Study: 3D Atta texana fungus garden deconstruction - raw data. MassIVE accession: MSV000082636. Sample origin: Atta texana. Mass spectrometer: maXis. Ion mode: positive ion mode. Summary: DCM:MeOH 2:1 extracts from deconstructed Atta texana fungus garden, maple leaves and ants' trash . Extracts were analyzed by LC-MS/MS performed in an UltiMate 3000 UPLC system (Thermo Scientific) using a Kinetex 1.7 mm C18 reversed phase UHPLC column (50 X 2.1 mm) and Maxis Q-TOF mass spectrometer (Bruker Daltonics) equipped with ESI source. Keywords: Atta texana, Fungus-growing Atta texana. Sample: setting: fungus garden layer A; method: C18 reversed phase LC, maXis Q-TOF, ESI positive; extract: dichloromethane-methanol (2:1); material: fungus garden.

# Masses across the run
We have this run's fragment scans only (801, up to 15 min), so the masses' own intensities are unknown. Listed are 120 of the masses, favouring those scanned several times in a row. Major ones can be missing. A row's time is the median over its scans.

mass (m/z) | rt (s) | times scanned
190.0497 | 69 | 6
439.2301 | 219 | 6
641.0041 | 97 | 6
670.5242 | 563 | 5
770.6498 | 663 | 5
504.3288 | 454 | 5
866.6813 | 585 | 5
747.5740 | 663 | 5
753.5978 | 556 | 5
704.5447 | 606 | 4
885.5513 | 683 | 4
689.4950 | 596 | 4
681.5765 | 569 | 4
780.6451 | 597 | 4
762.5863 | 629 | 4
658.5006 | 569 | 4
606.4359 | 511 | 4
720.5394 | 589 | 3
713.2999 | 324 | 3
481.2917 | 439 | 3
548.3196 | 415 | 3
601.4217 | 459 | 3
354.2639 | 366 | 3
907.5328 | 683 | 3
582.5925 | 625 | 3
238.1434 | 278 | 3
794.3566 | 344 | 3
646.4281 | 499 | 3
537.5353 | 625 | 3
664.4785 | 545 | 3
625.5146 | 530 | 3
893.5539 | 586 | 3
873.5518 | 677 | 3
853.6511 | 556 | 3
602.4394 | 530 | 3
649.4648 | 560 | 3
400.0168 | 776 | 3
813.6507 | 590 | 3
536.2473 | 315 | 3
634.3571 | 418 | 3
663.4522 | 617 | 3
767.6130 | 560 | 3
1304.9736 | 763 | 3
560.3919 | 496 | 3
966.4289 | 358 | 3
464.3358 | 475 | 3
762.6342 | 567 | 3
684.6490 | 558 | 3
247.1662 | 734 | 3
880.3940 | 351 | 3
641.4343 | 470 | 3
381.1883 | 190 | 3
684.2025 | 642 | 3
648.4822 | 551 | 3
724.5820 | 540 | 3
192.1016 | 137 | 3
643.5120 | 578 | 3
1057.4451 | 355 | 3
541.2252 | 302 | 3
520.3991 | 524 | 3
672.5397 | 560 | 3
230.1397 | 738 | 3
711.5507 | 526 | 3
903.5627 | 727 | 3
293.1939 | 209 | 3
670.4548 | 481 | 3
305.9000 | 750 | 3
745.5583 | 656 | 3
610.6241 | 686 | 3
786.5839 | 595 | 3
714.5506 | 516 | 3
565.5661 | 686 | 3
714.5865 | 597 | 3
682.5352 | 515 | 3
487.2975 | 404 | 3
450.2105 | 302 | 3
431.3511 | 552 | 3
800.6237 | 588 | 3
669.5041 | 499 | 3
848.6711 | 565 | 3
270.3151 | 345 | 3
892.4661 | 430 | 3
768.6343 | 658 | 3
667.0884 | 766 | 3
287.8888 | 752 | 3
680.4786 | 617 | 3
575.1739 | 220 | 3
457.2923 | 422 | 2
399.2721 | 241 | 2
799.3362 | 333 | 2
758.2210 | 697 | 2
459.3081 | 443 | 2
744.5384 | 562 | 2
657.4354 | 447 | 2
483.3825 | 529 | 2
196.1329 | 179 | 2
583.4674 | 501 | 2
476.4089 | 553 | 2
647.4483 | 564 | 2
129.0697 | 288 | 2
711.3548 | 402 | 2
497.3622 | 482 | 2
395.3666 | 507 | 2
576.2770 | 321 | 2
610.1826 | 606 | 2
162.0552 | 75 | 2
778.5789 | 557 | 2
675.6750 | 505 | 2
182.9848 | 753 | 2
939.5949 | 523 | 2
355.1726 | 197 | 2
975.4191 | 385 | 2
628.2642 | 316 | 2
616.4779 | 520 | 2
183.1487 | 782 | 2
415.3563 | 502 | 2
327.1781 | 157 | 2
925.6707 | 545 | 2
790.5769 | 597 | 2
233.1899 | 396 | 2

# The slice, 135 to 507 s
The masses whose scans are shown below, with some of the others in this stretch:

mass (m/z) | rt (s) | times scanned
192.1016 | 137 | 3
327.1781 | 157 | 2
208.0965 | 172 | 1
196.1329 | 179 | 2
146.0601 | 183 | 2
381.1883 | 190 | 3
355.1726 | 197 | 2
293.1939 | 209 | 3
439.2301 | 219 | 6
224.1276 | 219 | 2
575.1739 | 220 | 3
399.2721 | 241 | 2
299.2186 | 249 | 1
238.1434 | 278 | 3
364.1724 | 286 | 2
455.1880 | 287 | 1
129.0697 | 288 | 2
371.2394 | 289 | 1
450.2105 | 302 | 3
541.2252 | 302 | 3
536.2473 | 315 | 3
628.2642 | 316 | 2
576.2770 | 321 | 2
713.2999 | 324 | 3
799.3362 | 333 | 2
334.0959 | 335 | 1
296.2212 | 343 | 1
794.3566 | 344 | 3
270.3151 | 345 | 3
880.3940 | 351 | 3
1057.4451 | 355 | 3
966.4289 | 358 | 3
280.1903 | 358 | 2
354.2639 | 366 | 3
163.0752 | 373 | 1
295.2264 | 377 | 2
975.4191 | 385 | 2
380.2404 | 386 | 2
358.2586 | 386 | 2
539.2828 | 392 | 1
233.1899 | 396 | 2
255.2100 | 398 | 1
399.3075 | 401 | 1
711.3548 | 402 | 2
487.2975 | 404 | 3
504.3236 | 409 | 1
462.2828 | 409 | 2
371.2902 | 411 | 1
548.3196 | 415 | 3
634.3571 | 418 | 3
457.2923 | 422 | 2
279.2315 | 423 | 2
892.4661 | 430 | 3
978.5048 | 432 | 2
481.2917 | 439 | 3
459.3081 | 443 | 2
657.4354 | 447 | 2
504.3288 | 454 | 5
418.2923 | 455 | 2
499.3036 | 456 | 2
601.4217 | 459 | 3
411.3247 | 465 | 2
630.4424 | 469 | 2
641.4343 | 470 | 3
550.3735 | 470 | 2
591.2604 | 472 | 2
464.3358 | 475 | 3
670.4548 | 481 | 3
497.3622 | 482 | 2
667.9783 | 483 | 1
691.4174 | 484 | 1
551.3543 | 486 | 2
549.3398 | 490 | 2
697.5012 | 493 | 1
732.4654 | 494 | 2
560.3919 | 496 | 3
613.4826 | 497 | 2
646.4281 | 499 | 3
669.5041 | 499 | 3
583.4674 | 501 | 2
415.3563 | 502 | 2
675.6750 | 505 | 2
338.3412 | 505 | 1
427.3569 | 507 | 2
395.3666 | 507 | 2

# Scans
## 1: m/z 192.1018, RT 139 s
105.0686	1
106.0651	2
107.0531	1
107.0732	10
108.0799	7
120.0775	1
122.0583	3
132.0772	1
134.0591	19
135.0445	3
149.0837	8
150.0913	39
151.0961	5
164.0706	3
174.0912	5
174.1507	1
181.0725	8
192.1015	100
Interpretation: The ion is C11H14NO2+. Confidence 1.00.
Assigned peaks:
192.1015: C11H14NO2+ (precursor)
174.0912: C11H12NO+
164.0706: C9H10NO2+
150.0913: C9H12NO+
149.0837: C9H11NO+•
135.0445: C8H7O2+
134.0591: C8H8NO+
108.0799: C7H10N+
107.0732: C7H9N+•
106.0651: C7H8N+

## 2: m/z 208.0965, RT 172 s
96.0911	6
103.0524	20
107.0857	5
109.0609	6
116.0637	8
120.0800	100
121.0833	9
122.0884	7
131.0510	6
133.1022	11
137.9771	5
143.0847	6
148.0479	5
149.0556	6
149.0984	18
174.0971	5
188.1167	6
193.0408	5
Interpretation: C11H14NO3+; most likely C11H13NO3 as [M+H]+. No structure assigned. Confidence 0.90. Likely class: Carboxylic acids and derivatives.
Assigned peaks:
120.0800: C8H10N+
107.0857: C8H11+
Chance of each structure for C11H13NO3 [M+H]+:
0.39 N-acetylphenylalanine, CC(=O)NC(Cc1ccccc1)C(=O)O
0.61 other

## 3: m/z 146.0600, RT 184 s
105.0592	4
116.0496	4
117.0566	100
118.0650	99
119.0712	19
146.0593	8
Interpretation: The ion is C9H8NO+. Confidence 1.00.
Assigned peaks:
146.0593: C9H8NO+ (precursor)
118.0650: C8H8N+
117.0566: C8H7N+•
116.0496: C8H6N+

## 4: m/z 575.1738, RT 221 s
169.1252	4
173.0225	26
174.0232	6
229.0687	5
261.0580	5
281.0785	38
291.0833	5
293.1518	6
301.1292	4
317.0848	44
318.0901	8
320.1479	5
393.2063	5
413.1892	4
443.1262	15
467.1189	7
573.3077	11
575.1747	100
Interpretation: The ion is C26H32NaO13+. Confidence 0.92.
Assigned peaks:
575.1747: C26H32NaO13+ (precursor)
467.1189: C21H23O12+
301.1292: C14H21O7+
293.1518: C18H22NaO2+
291.0833: C13H16NaO6+
281.0785: C15H14NaO4+
261.0580: C8H14NaO8+
229.0687: C8H14NaO6+

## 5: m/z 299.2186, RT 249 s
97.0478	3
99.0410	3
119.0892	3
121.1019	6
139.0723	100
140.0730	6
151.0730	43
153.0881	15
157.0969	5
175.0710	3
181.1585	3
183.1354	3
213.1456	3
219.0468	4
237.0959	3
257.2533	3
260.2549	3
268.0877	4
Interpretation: C13H27N6O2+; most likely C13H26N6O2 as [M+H]+. No structure assigned. Confidence 0.93.
Assigned peaks:
157.0969: C7H13N2O2+
121.1019: C9H13+
Chance of each structure for C13H26N6O2 [M+H]+:
0.42 2-N,4-N-bis(butoxymethyl)-1,3,5-triazine-2,4,6-triamine, CCCCOCNc1nc(N)nc(NCOCCCC)n1
0.22 2-N,2-N-bis(butoxymethyl)-1,3,5-triazine-2,4,6-triamine, CCCCOCN(COCCCC)c1nc(N)nc(N)n1
0.36 other

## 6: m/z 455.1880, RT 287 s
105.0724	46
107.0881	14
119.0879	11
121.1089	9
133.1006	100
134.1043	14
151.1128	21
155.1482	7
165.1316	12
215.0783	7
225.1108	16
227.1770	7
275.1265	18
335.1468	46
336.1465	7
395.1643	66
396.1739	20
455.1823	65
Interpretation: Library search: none. Formula: undetermined. Mass differences fit C6H12O6 to 275.1265. Low-mass fragments fit 133.1006 C10H13+.

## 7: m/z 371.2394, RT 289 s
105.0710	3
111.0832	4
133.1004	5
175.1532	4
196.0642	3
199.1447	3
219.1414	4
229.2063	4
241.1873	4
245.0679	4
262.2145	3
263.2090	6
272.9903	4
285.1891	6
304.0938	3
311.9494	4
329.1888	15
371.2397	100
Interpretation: Tentative composition C18H36NaO6+. A better scan would help confirm this.

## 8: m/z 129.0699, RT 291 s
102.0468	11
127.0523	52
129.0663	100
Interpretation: The ion is C10H9+. A better scan would help confirm this.

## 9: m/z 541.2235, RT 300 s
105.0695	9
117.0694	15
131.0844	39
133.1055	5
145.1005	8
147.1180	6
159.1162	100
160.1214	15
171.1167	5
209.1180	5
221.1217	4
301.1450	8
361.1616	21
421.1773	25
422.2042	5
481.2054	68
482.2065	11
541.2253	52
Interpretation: Tentative composition C24H38NaO12+. A better scan would help confirm this. Confidence 0.74.
Assigned peaks:
541.2253: C24H38NaO12+ (precursor)
361.1616: C18H26NaO6+
209.1180: C12H17O3+
171.1167: C13H15+
159.1162: C12H15+
145.1005: C11H13+
117.0694: C9H9+
105.0695: C8H9+

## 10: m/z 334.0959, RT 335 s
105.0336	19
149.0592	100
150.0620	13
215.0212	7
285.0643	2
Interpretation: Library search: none. Formula: undetermined.

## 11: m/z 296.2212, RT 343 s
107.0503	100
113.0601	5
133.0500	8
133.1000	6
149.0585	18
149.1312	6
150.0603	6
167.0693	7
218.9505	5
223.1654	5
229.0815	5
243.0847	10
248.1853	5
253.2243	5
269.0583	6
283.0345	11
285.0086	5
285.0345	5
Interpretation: Tentative composition C17H30NO3+.

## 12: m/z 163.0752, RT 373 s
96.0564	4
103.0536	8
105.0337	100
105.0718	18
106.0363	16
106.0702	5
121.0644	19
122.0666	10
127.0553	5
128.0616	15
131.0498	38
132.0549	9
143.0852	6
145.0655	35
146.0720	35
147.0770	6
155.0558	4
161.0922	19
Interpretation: The ion is C10H11O2+. Confidence 1.00.
Assigned peaks:
146.0720: C10H10O+•
145.0655: C10H9O+
131.0498: C9H7O+
128.0616: C10H8+•
121.0644: C8H9O+
105.0337: C7H5O+
103.0536: C8H7+

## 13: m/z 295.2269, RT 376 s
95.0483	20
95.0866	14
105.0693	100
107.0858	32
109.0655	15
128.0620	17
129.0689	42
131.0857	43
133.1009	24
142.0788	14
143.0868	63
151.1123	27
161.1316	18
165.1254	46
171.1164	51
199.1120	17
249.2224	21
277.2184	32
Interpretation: The ion is C18H31O3+. Confidence 0.97.
Assigned peaks:
161.1316: C12H17+
151.1123: C10H15O+
133.1009: C10H13+
131.0857: C10H11+
129.0689: C10H9+
128.0620: C10H8+•
109.0655: C7H9O+
107.0858: C8H11+
105.0693: C8H9+
95.0483: C6H7O+

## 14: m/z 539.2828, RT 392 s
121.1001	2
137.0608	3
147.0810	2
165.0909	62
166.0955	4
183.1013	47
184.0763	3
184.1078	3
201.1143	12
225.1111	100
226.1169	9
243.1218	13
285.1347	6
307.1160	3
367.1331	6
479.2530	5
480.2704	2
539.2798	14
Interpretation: C26H44NaO10+; most likely C26H44O10 as [M+Na]+. No structure assigned. Confidence 0.96.
Assigned peaks:
539.2798: C26H44NaO10+ (precursor)
243.1218: C12H19O5+
225.1111: C12H17O4+
183.1013: C10H15O3+
165.0909: C10H13O2+

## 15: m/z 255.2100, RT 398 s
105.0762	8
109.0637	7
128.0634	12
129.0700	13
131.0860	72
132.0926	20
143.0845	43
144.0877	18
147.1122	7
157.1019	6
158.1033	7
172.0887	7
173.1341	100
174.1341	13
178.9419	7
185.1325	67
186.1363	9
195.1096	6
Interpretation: Tentative composition C19H27+. May be an in-source fragment. Confidence 0.78.
Assigned peaks:
185.1325: C14H17+
157.1019: C12H13+
143.0845: C11H11+
132.0926: C10H12+•
131.0860: C10H11+
129.0700: C10H9+

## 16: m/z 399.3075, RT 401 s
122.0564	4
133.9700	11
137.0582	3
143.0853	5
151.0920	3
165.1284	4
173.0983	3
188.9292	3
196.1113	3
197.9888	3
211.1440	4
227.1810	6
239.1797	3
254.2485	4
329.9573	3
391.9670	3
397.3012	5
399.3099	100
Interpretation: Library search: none. Formula: undetermined. Low-mass fragments fit 143.0853 C11H11+.

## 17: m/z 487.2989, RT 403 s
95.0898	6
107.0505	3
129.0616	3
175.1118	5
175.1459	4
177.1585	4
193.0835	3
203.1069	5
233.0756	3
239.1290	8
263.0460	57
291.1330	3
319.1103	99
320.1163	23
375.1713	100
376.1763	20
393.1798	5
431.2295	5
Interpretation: [M+H]+ of C29H43O4P; best candidate, uncertain: CC(C)(C)c1cc2c(c(C(C)(C)C)c1)OP(=O)(O)Oc1c(cc(C(C)(C)C)cc1C(C)(C)C)C2. Confidence 0.55.
Assigned peaks:
375.1713: C21H28O4P+
319.1103: C17H20O4P+
263.0460: C13H12O4P+
175.1118: C12H15O+
Chance of each structure for C29H43O4P [M+H]+:
0.55 CC(C)(C)c1cc2c(c(C(C)(C)C)c1)OP(=O)(O)Oc1c(cc(C(C)(C)C)cc1C(C)(C)C)C2
0.45 other

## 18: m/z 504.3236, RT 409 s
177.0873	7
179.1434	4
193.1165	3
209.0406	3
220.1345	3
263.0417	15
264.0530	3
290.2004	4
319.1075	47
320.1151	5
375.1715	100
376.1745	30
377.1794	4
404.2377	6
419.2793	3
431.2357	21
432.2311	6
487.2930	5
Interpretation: Comes out with scan 17, and the two masses fit one molecule, C29H43O4P, as [M+H]+ there and [M+NH4]+ here. [M+NH4]+ of C29H43O4P; best candidate, uncertain: CC(C)(C)c1cc2c(c(C(C)(C)C)c1)OP(=O)(O)Oc1c(cc(C(C)(C)C)cc1C(C)(C)C)C2. Confidence 0.59.
Assigned peaks:
432.2311: C24H35NO4P+
431.2357: C25H36O4P+
375.1715: C21H28O4P+
319.1075: C17H20O4P+
179.1434: C12H19O+
Chance of each structure for C29H43O4P [M+NH4]+:
0.59 CC(C)(C)c1cc2c(c(C(C)(C)C)c1)OP(=O)(O)Oc1c(cc(C(C)(C)C)cc1C(C)(C)C)C2
0.41 other

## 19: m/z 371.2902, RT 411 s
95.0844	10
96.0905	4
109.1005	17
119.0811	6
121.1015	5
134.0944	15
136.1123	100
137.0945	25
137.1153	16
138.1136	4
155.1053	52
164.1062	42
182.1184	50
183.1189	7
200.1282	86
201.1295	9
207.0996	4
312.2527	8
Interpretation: C20H39N2O4+; most likely C20H35NO4 as [M+NH4]+. No structure assigned. Confidence 0.96.
Assigned peaks:
312.2527: C18H34NO3+
200.1282: C10H18NO3+
164.1062: C10H14NO+
136.1123: C9H14N+
121.1015: C9H13+
119.0811: C4H11N2O2+
109.1005: C8H13+
95.0844: C7H11+

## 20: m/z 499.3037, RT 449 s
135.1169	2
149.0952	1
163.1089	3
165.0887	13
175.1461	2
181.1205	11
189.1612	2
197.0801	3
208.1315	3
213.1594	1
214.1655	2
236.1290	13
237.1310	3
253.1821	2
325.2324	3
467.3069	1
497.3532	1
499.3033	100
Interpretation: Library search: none. Formula: undetermined. Low-mass fragments fit 135.1169 C10H15+.

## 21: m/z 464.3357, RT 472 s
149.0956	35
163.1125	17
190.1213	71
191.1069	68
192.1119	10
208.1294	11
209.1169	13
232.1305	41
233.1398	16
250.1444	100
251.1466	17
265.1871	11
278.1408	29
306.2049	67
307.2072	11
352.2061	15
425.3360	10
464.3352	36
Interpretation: The ion is C27H46NO5+. Confidence 0.92.
Assigned peaks:
464.3352: C27H46NO5+ (precursor)
306.2049: C18H28NO3+
250.1444: C14H20NO3+
233.1398: C14H19NO2+•
209.1169: C12H17O3+
191.1069: C12H15O2+
163.1125: C11H15O+
149.0956: C10H13O+

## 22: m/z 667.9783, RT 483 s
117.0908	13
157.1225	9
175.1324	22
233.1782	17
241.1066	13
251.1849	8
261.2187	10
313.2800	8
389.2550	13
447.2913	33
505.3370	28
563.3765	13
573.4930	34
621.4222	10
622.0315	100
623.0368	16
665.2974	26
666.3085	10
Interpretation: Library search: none. Formula: undetermined. Low-mass fragments fit 157.1225 C9H17O2+.

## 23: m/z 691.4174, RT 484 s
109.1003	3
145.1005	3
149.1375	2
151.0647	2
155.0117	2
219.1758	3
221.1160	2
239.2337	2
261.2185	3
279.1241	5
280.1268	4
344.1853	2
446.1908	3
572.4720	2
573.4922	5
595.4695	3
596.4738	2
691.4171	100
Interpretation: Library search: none. Formula: undetermined. Low-mass fragments fit 145.1005 C11H13+, 109.1003 C8H13+.

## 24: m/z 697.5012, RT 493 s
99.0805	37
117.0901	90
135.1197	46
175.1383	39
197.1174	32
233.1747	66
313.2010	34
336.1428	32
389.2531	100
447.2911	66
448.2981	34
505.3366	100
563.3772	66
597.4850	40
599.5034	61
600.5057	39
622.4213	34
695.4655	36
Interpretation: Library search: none. Formula: undetermined. Low-mass fragments fit 99.0805 C6H11O+.

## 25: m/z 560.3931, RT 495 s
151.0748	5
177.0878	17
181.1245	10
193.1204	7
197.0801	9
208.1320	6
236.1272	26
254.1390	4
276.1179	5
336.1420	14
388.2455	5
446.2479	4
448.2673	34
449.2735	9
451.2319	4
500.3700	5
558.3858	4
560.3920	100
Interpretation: C31H55NNaO6+; most likely C31H55NO6 as [M+Na]+. No structure assigned. A better scan would help confirm this. Confidence 0.74.
Assigned peaks:
500.3700: C29H51NNaO4+
448.2673: C23H39NNaO6+
388.2455: C21H35NNaO4+
336.1420: C15H23NNaO6+
254.1390: C13H20NO4+
236.1272: C13H18NO3+
208.1320: C12H18NO2+
197.0801: C10H13O4+
193.1204: C10H18NaO2+
177.0878: C9H14NaO2+
151.0748: C9H11O2+

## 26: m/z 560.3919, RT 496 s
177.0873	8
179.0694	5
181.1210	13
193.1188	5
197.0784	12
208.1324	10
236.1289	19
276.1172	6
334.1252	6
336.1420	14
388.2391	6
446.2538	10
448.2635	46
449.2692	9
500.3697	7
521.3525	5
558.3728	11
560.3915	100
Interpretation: Tentative composition C31H55NNaO6+. A better scan would help confirm this.

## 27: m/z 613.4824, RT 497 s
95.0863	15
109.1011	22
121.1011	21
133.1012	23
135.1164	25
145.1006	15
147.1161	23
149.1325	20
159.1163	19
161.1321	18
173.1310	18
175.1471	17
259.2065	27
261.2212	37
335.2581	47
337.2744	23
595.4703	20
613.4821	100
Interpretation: The ion is C39H65O5+. Confidence 0.99.
Assigned peaks:
613.4821: C39H65O5+ (precursor)
595.4703: C39H63O4+
337.2744: C21H37O3+
335.2581: C21H35O3+
261.2212: C18H29O+
259.2065: C18H27O+
175.1471: C13H19+
161.1321: C12H17+
159.1163: C12H15+
149.1325: C11H17+
147.1161: C11H15+
145.1006: C11H13+
135.1164: C10H15+
133.1012: C10H13+
121.1011: C9H13+
109.1011: C8H13+
95.0863: C7H11+

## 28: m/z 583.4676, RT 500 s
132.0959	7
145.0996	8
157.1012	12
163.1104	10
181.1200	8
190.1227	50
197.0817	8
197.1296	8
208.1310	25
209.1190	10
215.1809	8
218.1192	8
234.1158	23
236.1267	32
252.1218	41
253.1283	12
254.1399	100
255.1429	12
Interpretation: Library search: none. Formula: undetermined. Low-mass fragments fit 157.1012 C12H13+.

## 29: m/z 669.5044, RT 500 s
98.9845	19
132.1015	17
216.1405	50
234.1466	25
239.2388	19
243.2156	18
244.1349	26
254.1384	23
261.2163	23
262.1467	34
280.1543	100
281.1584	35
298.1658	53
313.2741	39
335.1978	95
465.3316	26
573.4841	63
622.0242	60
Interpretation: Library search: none. Ranked ion formulas (unconfirmed): C37H69N2O8+, score 0.17.

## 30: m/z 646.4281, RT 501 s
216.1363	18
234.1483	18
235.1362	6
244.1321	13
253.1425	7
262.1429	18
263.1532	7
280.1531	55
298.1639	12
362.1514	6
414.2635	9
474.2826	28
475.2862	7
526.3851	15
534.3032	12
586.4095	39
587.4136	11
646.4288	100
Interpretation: C35H61NNaO8+; most likely C35H61NO8 as [M+Na]+. No structure assigned. Confidence 0.73.
Assigned peaks:
646.4288: C35H61NNaO8+ (precursor)
534.3032: C27H45NNaO8+
526.3851: C31H53NNaO4+
474.2826: C25H41NNaO6+
298.1639: C15H24NO5+
262.1429: C15H20NO3+
253.1425: C14H21O4+
244.1321: C15H18NO2+
235.1362: C17H17N+•
234.1483: C14H20NO2+
216.1363: C12H19NNaO+

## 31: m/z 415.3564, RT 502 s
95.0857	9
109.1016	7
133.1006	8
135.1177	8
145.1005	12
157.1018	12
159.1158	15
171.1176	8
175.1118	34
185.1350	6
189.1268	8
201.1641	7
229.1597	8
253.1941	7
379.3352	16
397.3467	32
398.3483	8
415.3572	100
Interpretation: C28H47O2+; most likely C28H46O2 as [M+H]+. No structure assigned. Confidence 0.83.
Assigned peaks:
415.3572: C28H47O2+ (precursor)
397.3467: C28H45O+
379.3352: C28H43+
229.1597: C16H21O+
201.1641: C15H21+
189.1268: C13H17O+
175.1118: C12H15O+
171.1176: C13H15+
159.1158: C12H15+
157.1018: C12H13+
145.1005: C11H13+
135.1177: C10H15+
133.1006: C10H13+
109.1016: C8H13+
95.0857: C7H11+
Chance of each structure for C28H46O2 [M+H]+:
0.17 CC(C)C(C)CCC(C)C1CCC2C3C(C=O)=C4CC(O)CCC4(C)C3CCC12C
0.12 7-Ketocampesterol, CC(C)C(C)CCC(C)C1CCC2C3C(=O)C=C4CC(O)CCC4(C)C3CCC12C
0.03 CCC(CCCC1CCC2C3C(=O)C=C4CC(O)CCC4(C)C3CCC12C)C(C)C
0.68 other

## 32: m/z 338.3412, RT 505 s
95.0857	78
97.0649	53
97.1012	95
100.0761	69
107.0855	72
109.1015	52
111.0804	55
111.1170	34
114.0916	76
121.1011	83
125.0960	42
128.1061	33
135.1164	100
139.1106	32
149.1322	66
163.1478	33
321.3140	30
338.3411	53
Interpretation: Lipid FA 22:1 amide (C22H43NO, [M+H]+), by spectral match.
Assigned peaks:
338.3411: C22H44NO+ (precursor)
321.3140: C22H41O+
163.1478: C12H19+
149.1322: C11H17+
135.1164: C10H15+
128.1061: C7H14NO+
125.0960: C8H13O+
121.1011: C9H13+
114.0916: C6H12NO+
111.1170: C8H15+
109.1015: C8H13+
107.0855: C8H11+
100.0761: C5H10NO+
97.1012: C7H13+
95.0857: C7H11+

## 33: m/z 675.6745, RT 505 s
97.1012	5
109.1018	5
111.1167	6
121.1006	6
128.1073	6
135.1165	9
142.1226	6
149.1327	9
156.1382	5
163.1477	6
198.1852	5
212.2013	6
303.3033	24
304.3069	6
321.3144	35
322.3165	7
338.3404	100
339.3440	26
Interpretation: Appears at about the same time as scan 32, and together they fit one molecule, C22H43NO, as [M+H]+ there and [2M+H]+ here. So this ion is probably C44H87N2O2+.
Assigned peaks:
338.3404: C22H44NO+
321.3144: C22H41O+
303.3033: C22H39+
212.2013: C13H26NO+
198.1852: C12H24NO+
163.1477: C12H19+
156.1382: C9H18NO+
149.1327: C11H17+
142.1226: C8H16NO+
135.1165: C10H15+
128.1073: C7H14NO+
121.1006: C9H13+
111.1167: C8H15+
109.1018: C8H13+
97.1012: C7H13+

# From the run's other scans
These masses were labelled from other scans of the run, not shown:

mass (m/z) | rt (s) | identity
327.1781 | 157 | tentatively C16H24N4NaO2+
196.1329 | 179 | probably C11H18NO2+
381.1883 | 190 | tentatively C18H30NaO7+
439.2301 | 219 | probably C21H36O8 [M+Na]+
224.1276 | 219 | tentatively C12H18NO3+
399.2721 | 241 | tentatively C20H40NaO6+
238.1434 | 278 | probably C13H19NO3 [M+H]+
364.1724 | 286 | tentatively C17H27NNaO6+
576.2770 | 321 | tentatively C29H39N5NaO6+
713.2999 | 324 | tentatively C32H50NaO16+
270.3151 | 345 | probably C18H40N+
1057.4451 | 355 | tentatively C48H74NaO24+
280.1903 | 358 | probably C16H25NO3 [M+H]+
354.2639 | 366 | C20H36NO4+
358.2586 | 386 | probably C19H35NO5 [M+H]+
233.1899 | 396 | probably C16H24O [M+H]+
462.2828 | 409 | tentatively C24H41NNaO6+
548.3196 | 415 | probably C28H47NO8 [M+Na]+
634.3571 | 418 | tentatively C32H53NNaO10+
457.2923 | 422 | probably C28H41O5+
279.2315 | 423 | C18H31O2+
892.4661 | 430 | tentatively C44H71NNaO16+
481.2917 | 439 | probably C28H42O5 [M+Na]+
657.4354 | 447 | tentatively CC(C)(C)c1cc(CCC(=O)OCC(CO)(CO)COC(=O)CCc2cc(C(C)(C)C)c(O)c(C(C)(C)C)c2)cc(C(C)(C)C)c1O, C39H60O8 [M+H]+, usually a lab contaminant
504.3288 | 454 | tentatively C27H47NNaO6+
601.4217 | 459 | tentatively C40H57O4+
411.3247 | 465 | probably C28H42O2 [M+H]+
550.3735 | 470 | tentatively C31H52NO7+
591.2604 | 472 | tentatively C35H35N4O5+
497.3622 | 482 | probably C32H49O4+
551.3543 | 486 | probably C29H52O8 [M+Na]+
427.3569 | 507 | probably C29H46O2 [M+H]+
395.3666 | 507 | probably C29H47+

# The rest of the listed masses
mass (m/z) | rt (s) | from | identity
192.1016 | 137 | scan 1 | C11H14NO2+
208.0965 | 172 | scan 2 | probably C11H13NO3 [M+H]+
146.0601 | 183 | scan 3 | C9H8NO+
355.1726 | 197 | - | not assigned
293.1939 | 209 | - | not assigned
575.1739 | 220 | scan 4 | C26H32NaO13+
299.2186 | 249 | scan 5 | probably C13H26N6O2 [M+H]+
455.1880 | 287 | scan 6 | not assigned
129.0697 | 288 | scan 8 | probably C10H9+
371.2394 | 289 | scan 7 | tentatively C18H36NaO6+
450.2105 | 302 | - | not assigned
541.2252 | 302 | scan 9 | tentatively C24H38NaO12+
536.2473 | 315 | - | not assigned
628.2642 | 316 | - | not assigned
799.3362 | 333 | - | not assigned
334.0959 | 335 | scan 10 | not assigned
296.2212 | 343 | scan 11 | tentatively C17H30NO3+
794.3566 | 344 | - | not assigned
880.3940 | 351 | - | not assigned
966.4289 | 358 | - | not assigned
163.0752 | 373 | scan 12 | C10H11O2+
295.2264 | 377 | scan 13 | C18H31O3+
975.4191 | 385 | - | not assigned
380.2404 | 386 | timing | probably [M+Na]+ of the molecule that gives 358.2586 (C19H35NO5)
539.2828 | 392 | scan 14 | probably C26H44O10 [M+Na]+
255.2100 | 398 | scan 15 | tentatively C19H27+
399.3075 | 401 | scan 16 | not assigned
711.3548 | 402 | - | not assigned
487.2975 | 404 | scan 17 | tentatively CC(C)(C)c1cc2c(c(C(C)(C)C)c1)OP(=O)(O)Oc1c(cc(C(C)(C)C)cc1C(C)(C)C)C2, C29H43O4P [M+H]+, usually a lab contaminant
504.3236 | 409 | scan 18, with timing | probably [M+NH4]+ of the molecule that gives 487.2975 (C29H43O4P), usually a lab contaminant
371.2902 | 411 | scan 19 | probably C20H35NO4 [M+NH4]+
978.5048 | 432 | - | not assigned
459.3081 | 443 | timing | probably [M+H]+ of the molecule that gives 481.2917 (C28H42O5)
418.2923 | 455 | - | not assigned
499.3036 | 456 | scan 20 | not assigned
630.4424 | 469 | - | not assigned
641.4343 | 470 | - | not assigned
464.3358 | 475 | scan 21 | C27H46NO5+
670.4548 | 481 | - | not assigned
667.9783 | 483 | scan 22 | not assigned
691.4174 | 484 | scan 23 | not assigned
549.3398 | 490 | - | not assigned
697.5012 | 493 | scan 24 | not assigned
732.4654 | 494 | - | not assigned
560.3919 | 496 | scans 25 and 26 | probably C31H55NO6 [M+Na]+
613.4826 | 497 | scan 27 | C39H65O5+
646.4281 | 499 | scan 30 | probably C35H61NO8 [M+Na]+
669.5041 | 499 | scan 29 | not assigned
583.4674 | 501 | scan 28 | not assigned
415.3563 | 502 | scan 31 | probably C28H46O2 [M+H]+
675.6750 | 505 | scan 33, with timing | probably [2M+H]+ of the molecule that gives 338.3412 (putatively FA 22:1 amide), usually a lab contaminant
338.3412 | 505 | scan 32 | putatively FA 22:1 amide, C22H43NO [M+H]+, usually a lab contaminant

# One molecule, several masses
- At 386 s, 2 masses probably come from one molecule, C19H35NO5: 358.2586 [M+H]+ and 380.2404 [M+Na]+.
- At 404 s, 2 masses probably come from one molecule, tentatively CC(C)(C)c1cc2c(c(C(C)(C)C)c1)OP(=O)(O)Oc1c(cc(C(C)(C)C)cc1C(C)(C)C)C2 (C29H43O4P), usually a lab contaminant: 487.2975 [M+H]+ and 504.3236 [M+NH4]+.
- At 439 s, 2 masses probably come from one molecule, C28H42O5: 481.2917 [M+Na]+ and 459.3081 [M+H]+.
- At 505 s, 2 masses probably come from one molecule, putatively FA 22:1 amide (C22H43NO), usually a lab contaminant: 338.3412 [M+H]+ and 675.6750 [2M+H]+.